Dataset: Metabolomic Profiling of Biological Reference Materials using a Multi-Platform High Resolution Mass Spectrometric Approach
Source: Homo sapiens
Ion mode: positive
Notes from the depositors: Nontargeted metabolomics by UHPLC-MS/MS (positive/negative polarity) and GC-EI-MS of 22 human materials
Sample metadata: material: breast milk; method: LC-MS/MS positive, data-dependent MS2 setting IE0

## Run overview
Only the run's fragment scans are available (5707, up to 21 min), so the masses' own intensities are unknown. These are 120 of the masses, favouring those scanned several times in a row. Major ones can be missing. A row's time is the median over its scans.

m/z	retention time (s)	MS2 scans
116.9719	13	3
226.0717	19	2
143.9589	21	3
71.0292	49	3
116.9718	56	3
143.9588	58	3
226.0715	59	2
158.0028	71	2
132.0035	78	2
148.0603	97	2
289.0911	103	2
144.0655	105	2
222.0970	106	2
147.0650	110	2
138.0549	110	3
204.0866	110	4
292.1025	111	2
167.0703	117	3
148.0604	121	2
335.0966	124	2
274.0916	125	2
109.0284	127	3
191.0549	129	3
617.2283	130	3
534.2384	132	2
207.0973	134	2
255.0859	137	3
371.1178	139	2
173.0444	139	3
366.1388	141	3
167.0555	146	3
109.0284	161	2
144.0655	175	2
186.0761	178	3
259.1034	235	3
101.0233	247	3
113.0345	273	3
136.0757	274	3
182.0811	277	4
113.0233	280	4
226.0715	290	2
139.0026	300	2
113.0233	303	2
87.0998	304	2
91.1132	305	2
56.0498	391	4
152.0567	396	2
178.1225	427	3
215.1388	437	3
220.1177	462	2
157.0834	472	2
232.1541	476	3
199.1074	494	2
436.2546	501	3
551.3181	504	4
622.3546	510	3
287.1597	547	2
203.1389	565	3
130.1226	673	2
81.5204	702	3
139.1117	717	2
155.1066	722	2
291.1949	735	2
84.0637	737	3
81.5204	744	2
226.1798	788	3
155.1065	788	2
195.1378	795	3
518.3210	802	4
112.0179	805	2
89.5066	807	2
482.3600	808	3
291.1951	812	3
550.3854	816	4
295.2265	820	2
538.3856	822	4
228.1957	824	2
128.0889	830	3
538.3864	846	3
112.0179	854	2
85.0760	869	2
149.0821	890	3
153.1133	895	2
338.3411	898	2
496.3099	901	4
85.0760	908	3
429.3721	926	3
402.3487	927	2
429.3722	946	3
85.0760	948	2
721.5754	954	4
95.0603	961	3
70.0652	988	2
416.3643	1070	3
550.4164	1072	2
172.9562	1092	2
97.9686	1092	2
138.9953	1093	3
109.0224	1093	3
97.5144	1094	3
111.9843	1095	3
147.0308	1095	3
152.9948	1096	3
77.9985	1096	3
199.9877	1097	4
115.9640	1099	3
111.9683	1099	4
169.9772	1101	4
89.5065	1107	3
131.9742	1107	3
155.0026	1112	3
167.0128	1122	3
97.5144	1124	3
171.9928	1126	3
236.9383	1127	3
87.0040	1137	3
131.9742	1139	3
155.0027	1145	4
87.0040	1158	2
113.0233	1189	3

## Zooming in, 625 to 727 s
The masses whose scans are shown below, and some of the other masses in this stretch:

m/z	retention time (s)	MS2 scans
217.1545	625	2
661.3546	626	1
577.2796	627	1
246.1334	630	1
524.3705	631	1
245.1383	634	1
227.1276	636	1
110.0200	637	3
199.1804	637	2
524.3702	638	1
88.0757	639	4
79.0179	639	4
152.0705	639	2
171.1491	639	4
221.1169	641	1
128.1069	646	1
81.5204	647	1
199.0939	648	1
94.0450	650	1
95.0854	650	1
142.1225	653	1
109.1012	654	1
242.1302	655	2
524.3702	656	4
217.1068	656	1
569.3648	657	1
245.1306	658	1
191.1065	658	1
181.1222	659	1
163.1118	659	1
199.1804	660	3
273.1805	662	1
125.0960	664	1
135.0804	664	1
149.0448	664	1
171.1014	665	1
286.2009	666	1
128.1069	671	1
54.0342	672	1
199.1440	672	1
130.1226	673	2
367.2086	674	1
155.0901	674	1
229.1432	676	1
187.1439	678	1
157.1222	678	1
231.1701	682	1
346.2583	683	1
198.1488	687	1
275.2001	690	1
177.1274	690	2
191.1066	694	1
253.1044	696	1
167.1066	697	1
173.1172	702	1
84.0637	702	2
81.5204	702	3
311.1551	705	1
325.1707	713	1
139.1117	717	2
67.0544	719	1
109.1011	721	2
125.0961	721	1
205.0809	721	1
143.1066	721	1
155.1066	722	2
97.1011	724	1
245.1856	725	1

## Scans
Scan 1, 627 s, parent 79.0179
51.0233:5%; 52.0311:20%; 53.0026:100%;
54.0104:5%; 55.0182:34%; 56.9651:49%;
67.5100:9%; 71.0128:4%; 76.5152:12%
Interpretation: Ion formula C5H3O+; adduct and structure open. Possibly formed in the source.

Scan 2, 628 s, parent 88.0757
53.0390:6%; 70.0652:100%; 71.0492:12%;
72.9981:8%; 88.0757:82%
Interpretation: Likely formula C4H9NO ([M+H]+, ion C4H10NO+).
Peak assignments: 53.0390 = C4H5+ | 70.0652 = C4H8N+ | 71.0492 = C4H7O+ | 88.0757 = precursor
Candidates for C4H9NO [M+H]+, with the chance of each: 3-iminobutan-2-ol, CC(=N)C(C)O 0.10 | 4-iminobutan-2-ol, CC(O)CC=N 0.08 | 4-iminobutan-1-ol, N=CCCCO 0.05 | something else 0.77

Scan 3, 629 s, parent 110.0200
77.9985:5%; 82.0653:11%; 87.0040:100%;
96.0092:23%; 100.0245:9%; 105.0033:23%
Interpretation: Likely inorganic or metal-containing ion.

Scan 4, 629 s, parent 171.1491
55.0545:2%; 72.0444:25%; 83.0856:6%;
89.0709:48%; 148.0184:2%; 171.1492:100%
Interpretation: Likely formula C9H18N2O ([M+H]+, ion C9H19N2O+).
Peak assignments: 55.0545 = C4H7+ | 72.0444 = C3H6NO+ | 83.0856 = C6H11+ | 89.0709 = C3H9N2O+ | 171.1492 = precursor
Candidates for C9H18N2O [M+H]+, with the chance of each: 3-Cyclohexyl-1,1-dimethylurea, CN(C)C(=O)NC1CCCCC1 0.38 | something else 0.62

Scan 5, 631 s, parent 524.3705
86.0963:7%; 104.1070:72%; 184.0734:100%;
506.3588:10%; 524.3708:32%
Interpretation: Fragments are those of a lysophosphatidylcholine. Mass fits LPC 18:0, C26H54NO7P, as [M+H]+.
Peak assignments: 86.0963 = C5H12N+ | 104.1070 = C5H14NO+ | 184.0734 = C5H15NO4P+ | 506.3588 = C26H53NO6P+ | 524.3708 = precursor

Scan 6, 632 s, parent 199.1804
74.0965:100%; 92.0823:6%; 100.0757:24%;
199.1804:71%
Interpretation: Likely formula C11H22N2O ([M+H]+, ion C11H23N2O+). Class: Organic carbonic acids and derivatives.
Peak assignments: 74.0965 = C4H12N+ | 100.0757 = C5H10NO+ | 199.1804 = precursor
Candidates for C11H22N2O [M+H]+, with the chance of each: 3-cyclohexyl-1,1-diethylurea, CCN(CC)C(=O)NC1CCCCC1 0.20 | something else 0.80

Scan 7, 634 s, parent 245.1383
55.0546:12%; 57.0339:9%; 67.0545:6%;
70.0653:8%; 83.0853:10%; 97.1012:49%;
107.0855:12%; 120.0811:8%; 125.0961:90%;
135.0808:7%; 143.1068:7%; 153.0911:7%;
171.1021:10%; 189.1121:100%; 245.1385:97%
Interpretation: Level 3: related to the [M+H]+ ion of Diethyl 2-methyl-3-oxosuccinate, CCOC(=O)C(=O)C(C)C(=O)OCC, with +C3H6 (+42.0470 Da). So [M+H]+ of C12H20O5. The scaffold is a hypothesis.
Peak assignments: 55.0546 = C4H7+ | 57.0339 = C3H5O+ | 67.0545 = C5H7+ | 83.0853 = C6H11+ | 97.1012 = C7H13+ | 107.0855 = C8H11+ | 125.0961 = C8H13O+ | 135.0808 = C9H11O+ | 153.0911 = C9H13O2+ | 171.1021 = C9H15O3+ | 189.1121 = C9H17O4+ | 245.1385 = precursor

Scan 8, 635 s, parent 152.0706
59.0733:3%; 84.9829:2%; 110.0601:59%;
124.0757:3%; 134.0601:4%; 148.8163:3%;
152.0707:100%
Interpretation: Ion formula C8H10NO2+; adduct and structure open.
Peak assignments: 110.0601 = C6H8NO+ | 124.0757 = C7H10NO+ | 134.0601 = C8H8NO+ | 152.0707 = precursor

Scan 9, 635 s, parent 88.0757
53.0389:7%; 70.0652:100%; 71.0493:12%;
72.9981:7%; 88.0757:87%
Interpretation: Likely formula C4H9NO ([M+H]+, ion C4H10NO+).
Peak assignments: 53.0389 = C4H5+ | 70.0652 = C4H8N+ | 71.0493 = C4H7O+ | 88.0757 = precursor
Candidates for C4H9NO [M+H]+, with the chance of each: 3-iminobutan-2-ol, CC(=N)C(C)O 0.10 | 4-iminobutan-2-ol, CC(O)CC=N 0.08 | 4-iminobutan-1-ol, N=CCCCO 0.05 | something else 0.77

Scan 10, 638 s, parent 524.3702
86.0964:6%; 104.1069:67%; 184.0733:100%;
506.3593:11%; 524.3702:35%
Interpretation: LPC 18:0, C26H54NO7P, [M+H]+; lysophosphatidylcholine by its class-specific fragments. Branching and the place of the chain on the backbone are not determined.
Peak assignments: 86.0964 = C5H12N+ | 104.1069 = C5H14NO+ | 184.0733 = C5H15NO4P+ | 506.3593 = C26H53NO6P+ | 524.3702 = precursor

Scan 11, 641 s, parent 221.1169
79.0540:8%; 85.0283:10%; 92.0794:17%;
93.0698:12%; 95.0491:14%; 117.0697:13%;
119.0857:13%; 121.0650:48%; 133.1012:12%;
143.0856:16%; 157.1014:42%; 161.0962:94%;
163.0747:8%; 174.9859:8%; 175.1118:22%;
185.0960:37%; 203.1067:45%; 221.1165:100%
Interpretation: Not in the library, but it fragments like 3-phenyllactic acid (O=C(O)C(O)Cc1ccccc1) offset by +54.0470 = +C4H6. That gives C13H16O3 ([M+H]+). Treat the relationship as a lead only.
Peak assignments: 79.0540 = C6H7+ | 93.0698 = C7H9+ | 121.0650 = C8H9O+ | 133.1012 = C10H13+ | 157.1014 = C12H13+ | 161.0962 = C11H13O+ | 175.1118 = C12H15O+ | 185.0960 = C13H13O+ | 203.1067 = C13H15O2+ | 221.1165 = precursor

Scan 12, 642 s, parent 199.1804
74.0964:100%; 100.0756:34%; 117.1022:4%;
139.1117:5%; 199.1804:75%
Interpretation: Likely formula C11H22N2O ([M+H]+, ion C11H23N2O+). Class: Organic carbonic acids and derivatives.
Peak assignments: 74.0964 = C4H12N+ | 100.0756 = C5H10NO+ | 117.1022 = C5H13N2O+ | 139.1117 = C9H15O+ | 199.1804 = precursor
Candidates for C11H22N2O [M+H]+, with the chance of each: 3-cyclohexyl-1,1-diethylurea, CCN(CC)C(=O)NC1CCCCC1 0.20 | something else 0.80

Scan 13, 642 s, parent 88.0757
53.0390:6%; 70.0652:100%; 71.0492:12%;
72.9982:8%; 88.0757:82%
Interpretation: Likely formula C4H9NO ([M+H]+, ion C4H10NO+).
Peak assignments: 53.0390 = C4H5+ | 70.0652 = C4H8N+ | 71.0492 = C4H7O+ | 88.0757 = precursor
Candidates for C4H9NO [M+H]+, with the chance of each: 3-iminobutan-2-ol, CC(=N)C(C)O 0.10 | 4-iminobutan-2-ol, CC(O)CC=N 0.08 | 4-iminobutan-1-ol, N=CCCCO 0.05 | something else 0.77

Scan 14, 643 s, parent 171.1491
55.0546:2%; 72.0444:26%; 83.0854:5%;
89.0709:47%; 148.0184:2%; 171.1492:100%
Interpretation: Likely formula C9H18N2O ([M+H]+, ion C9H19N2O+).
Peak assignments: 55.0546 = C4H7+ | 72.0444 = C3H6NO+ | 83.0854 = C6H11+ | 89.0709 = C3H9N2O+ | 171.1492 = precursor
Candidates for C9H18N2O [M+H]+, with the chance of each: 3-Cyclohexyl-1,1-dimethylurea, CN(C)C(=O)NC1CCCCC1 0.28 | something else 0.72

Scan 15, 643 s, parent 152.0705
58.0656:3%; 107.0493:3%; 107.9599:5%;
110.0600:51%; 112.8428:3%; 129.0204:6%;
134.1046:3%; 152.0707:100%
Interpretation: Ion formula C8H10NO2+; adduct and structure open.
Peak assignments: 107.0493 = C7H7O+ | 110.0600 = C6H8NO+ | 152.0707 = precursor
Candidates for C8H9NO2 [M+H]+, with the chance of each: Acetaminophen, CC(=O)Nc1ccc(O)cc1 0.14 | something else 0.86

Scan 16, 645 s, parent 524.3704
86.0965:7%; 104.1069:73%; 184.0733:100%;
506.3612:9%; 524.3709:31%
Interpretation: [M+H]+ of LPC 18:0, C26H54NO7P (rule-based lipid annotation). The spectrum gives chain length, not branching or attachment site.
Peak assignments: 86.0965 = C5H12N+ | 104.1069 = C5H14NO+ | 184.0733 = C5H15NO4P+ | 506.3612 = C26H53NO6P+ | 524.3709 = precursor

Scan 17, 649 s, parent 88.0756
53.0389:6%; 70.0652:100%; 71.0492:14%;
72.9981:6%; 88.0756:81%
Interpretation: Likely formula C4H9NO ([M+H]+, ion C4H10NO+).
Peak assignments: 53.0389 = C4H5+ | 70.0652 = C4H8N+ | 71.0492 = C4H7O+ | 88.0756 = precursor
Candidates for C4H9NO [M+H]+, with the chance of each: 3-iminobutan-2-ol, CC(=N)C(C)O 0.10 | 4-iminobutan-2-ol, CC(O)CC=N 0.08 | 4-iminobutan-1-ol, N=CCCCO 0.05 | something else 0.77

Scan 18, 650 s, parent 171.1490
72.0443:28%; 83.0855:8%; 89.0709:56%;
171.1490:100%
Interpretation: Likely formula C9H18N2O ([M+H]+, ion C9H19N2O+).
Peak assignments: 72.0443 = C3H6NO+ | 83.0855 = C6H11+ | 89.0709 = C3H9N2O+ | 171.1490 = precursor
Candidates for C9H18N2O [M+H]+, with the chance of each: 3-Cyclohexyl-1,1-dimethylurea, CN(C)C(=O)NC1CCCCC1 0.28 | something else 0.72

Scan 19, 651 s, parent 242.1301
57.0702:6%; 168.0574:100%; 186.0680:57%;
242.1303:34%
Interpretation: threo-Dihydrobupropion, CC(NC(C)(C)C)C(O)c1cccc(Cl)c1; C13H20ClNO, [M+H]+. No standard was run. Class: Benzene and substituted derivatives.
Peak assignments: 57.0702 = C4H9+ from *C(C)(C)C | 168.0574 = C9H11ClN+ | 186.0680 = C9H13ClNO+ from *NC(C)C(O)c1cccc(Cl)c1 | 242.1303 = precursor
Candidates for C13H20ClNO [M+H]+, with the chance of each: threo-Dihydrobupropion, CC(NC(C)(C)C)C(O)c1cccc(Cl)c1 0.97 | something else 0.03

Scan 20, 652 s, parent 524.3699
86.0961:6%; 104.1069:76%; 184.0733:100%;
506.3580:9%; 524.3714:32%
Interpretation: Level 3: LPC 18:0 | C26H54NO7P | [M+H]+.
Peak assignments: 86.0961 = C5H12N+ | 104.1069 = C5H14NO+ | 184.0733 = C5H15NO4P+ | 524.3714 = precursor

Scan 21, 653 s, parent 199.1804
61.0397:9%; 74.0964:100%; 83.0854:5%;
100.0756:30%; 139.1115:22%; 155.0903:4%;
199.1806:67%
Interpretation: Likely formula C11H22N2O ([M+H]+, ion C11H23N2O+). Class: Organic carbonic acids and derivatives.
Peak assignments: 74.0964 = C4H12N+ | 83.0854 = C6H11+ | 100.0756 = C5H10NO+ | 139.1115 = C9H15O+ | 199.1806 = precursor
Candidates for C11H22N2O [M+H]+, with the chance of each: 3-cyclohexyl-1,1-diethylurea, CCN(CC)C(=O)NC1CCCCC1 0.20 | something else 0.80

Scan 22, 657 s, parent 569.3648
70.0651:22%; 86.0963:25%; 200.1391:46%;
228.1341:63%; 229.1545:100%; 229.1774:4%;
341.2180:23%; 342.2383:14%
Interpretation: Likely formula C27H48N6O7 ([M+H]+, ion C27H49N6O7+). Class: Polypeptides.
Peak assignments: 70.0651 = C4H8N+ | 86.0963 = C5H12N+ | 200.1391 = C9H18N3O2+ | 228.1341 = C10H18N3O3+ | 229.1545 = C11H21N2O3+ | 229.1774 = C9H21N6O+ | 341.2180 = C16H29N4O4+ | 342.2383 = C17H32N3O4+

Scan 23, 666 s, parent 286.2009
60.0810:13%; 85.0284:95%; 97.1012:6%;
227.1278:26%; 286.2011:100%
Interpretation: acylcarnitine; CAR 8:1; C15H27NO4; [M+H]+.
Peak assignments: 60.0810 = C3H10N+ | 85.0284 = C4H5O2+ | 97.1012 = C7H13+ | 227.1278 = C12H19O4+ | 286.2011 = precursor

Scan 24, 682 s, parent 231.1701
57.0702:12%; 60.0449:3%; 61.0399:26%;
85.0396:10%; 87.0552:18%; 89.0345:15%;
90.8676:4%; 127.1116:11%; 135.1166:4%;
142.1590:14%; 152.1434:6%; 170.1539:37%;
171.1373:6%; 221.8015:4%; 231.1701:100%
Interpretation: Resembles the [M+NH4]+ spectrum of prima-1 (O=C1C2CCN(CC2)C1(CO)CO, m/z 203.1390); the precursor differs by +C2H4. That gives C11H19NO3 ([M+NH4]+). The formula is firmer than the structure.
Peak assignments: 60.0449 = C2H6NO+ | 85.0396 = C3H5N2O+ | 87.0552 = C3H7N2O+ | 89.0345 = C2H5N2O2+ | 127.1116 = C8H15O+ | 135.1166 = C10H15+ | 142.1590 = C9H20N+ | 152.1434 = C10H18N+ | 170.1539 = C10H20NO+ | 171.1373 = C10H19O2+ | 231.1701 = precursor

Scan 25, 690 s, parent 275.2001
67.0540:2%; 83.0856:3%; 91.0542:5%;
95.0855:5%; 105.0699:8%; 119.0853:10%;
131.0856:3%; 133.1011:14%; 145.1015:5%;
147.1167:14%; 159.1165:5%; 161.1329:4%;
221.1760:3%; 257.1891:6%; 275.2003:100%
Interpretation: Ion formula C18H27O2+; adduct and structure open. Class: Fatty Acyls.
Peak assignments: 67.0540 = C5H7+ | 83.0856 = C6H11+ | 91.0542 = C7H7+ | 95.0855 = C7H11+ | 105.0699 = C8H9+ | 119.0853 = C9H11+ | 131.0856 = C10H11+ | 133.1011 = C10H13+ | 145.1015 = C11H13+ | 147.1167 = C11H15+ | 159.1165 = C12H15+ | 161.1329 = C12H17+ | 257.1891 = C18H25O+ | 275.2003 = precursor

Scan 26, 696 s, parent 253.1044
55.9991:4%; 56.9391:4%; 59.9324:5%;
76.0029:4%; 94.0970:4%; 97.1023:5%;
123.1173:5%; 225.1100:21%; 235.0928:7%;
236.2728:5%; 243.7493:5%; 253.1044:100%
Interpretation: Ion formula probably C11H18NaO5+.

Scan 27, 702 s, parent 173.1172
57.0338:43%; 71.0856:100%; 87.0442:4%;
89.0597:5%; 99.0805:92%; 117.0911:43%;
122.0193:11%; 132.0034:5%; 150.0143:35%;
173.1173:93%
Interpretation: Ion formula C9H17O3+; adduct and structure open.
Peak assignments: 57.0338 = C3H5O+ | 71.0856 = C5H11+ | 87.0442 = C4H7O2+ | 89.0597 = C4H9O2+ | 99.0805 = C6H11O+ | 117.0911 = C6H13O2+ | 173.1173 = precursor
Candidates, with the chance of each: [(2R)-2,3-dihydroxypropyl] hexanoate, CCCCCC(=O)OCC(O)CO as [M+H-H2O]+ 0.28 | oxiran-2-ylmethyl hexanoate, CCCCCC(=O)OCC1CO1 as [M+H]+ 0.07 | something else 0.65

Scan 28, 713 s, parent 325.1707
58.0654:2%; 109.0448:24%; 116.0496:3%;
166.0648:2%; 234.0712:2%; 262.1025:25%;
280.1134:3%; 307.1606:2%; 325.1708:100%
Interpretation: Level 2: Citalopram | C20H21FN2O | [M+H]+ | CN(C)CCCC1(c2ccc(F)cc2)OCc2cc(C#N)ccc21. Belongs to Benzene and substituted derivatives.
Peak assignments: 58.0654 = C3H8N+ dimethyliminium | 109.0448 = C7H6F+ fluorobenzyl | 116.0496 = C8H6N+ | 166.0648 = C12H8N+ | 262.1025 = C18H13FN+ | 280.1134 = C18H15FNO+ | 307.1606 = C20H20FN2+ | 325.1708 = precursor

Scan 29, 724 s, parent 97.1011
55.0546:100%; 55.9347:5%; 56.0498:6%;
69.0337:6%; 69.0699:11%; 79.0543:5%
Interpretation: Ion formula C7H13+; adduct and structure open.
Peak assignments: 55.0546 = C4H7+ | 69.0699 = C5H9+

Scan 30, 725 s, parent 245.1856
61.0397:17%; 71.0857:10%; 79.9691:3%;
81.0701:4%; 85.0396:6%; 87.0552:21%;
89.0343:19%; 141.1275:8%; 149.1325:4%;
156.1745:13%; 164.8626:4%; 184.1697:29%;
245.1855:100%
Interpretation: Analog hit: prima-1 | O=C1C2CCN(CC2)C1(CO)CO | [M+NH4]+ | delta +42.0470 | +C3H6. So [M+NH4]+ of C12H21NO3. The formula is firmer than the structure.
Peak assignments: 71.0857 = C5H11+ | 81.0701 = C6H9+ | 85.0396 = C3H5N2O+ | 87.0552 = C3H7N2O+ | 89.0343 = C2H5N2O2+ | 141.1275 = C9H17O+ | 149.1325 = C11H17+ | 156.1745 = C10H22N+ | 184.1697 = C11H22NO+ | 245.1855 = precursor

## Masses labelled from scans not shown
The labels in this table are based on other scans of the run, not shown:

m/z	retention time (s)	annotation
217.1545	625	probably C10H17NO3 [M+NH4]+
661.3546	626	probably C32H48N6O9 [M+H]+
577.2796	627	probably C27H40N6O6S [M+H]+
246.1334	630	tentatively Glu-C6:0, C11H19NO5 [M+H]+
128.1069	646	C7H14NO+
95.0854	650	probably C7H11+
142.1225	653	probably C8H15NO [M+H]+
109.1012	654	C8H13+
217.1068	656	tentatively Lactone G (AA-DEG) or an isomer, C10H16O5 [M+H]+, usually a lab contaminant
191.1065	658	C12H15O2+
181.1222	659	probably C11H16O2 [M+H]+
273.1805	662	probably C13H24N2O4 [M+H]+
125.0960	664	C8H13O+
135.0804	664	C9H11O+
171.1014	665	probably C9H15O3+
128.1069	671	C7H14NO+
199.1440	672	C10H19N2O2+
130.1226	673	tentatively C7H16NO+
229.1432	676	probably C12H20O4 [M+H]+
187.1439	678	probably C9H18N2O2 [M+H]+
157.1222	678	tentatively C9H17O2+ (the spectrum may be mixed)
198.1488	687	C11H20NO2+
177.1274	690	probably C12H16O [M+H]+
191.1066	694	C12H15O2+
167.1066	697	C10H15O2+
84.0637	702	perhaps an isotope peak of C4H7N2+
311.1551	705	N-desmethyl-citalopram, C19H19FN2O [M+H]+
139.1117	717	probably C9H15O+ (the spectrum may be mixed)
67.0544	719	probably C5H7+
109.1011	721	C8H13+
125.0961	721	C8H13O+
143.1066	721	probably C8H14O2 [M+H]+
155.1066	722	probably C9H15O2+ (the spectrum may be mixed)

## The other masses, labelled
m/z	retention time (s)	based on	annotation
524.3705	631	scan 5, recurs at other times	LPC 18:0, C26H54NO7P [M+H]+ (perhaps background, or a peak's tail)
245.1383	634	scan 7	probably C12H20O5 [M+H]+
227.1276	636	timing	probably [M+H-H2O]+ of the molecule that gives 245.1383 (C12H20O5)
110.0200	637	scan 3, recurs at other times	probably an inorganic or metal-containing ion (perhaps background, or a peak's tail)
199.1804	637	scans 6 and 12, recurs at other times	probably C11H22N2O [M+H]+ (perhaps background, or a peak's tail)
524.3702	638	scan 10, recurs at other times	LPC 18:0, C26H54NO7P [M+H]+ (perhaps background, or a peak's tail)
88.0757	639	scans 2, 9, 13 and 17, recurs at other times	probably C4H9NO [M+H]+ (perhaps background, or a peak's tail)
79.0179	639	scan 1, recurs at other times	probably C5H3O+ (perhaps background, or a peak's tail)
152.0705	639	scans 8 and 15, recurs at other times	C8H10NO2+ (perhaps background, or a peak's tail)
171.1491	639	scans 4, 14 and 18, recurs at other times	probably C9H18N2O [M+H]+ (perhaps background, or a peak's tail)
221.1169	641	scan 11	probably C13H16O3 [M+H]+
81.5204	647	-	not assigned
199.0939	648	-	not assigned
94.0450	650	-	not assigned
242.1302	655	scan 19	threo-Dihydrobupropion, C13H20ClNO [M+H]+
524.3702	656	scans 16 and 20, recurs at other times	LPC 18:0, C26H54NO7P [M+H]+ (perhaps background, or a peak's tail)
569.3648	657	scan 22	probably C27H48N6O7 [M+H]+
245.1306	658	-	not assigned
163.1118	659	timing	probably [M+H-H2O]+ of the molecule that gives 181.1222 (C11H16O2)
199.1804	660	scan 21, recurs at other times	probably C11H22N2O [M+H]+ (perhaps background, or a peak's tail)
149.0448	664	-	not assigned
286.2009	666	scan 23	CAR 8:1, C15H27NO4 [M+H]+
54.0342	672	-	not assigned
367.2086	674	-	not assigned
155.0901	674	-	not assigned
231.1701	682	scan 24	probably C11H19NO3 [M+NH4]+
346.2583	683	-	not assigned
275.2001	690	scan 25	C18H27O2+
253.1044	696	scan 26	tentatively C11H18NaO5+
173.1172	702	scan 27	C9H17O3+
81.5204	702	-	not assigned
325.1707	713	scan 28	putatively Citalopram, C20H21FN2O [M+H]+
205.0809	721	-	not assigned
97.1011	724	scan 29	C7H13+
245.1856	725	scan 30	probably C12H21NO3 [M+NH4]+

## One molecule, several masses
- At 634 s, 2 masses probably come from one molecule, C12H20O5: 245.1383 [M+H]+ and 227.1276 [M+H-H2O]+.
- At 659 s, 2 masses probably come from one molecule, C11H16O2: 181.1222 [M+H]+ and 163.1118 [M+H-H2O]+.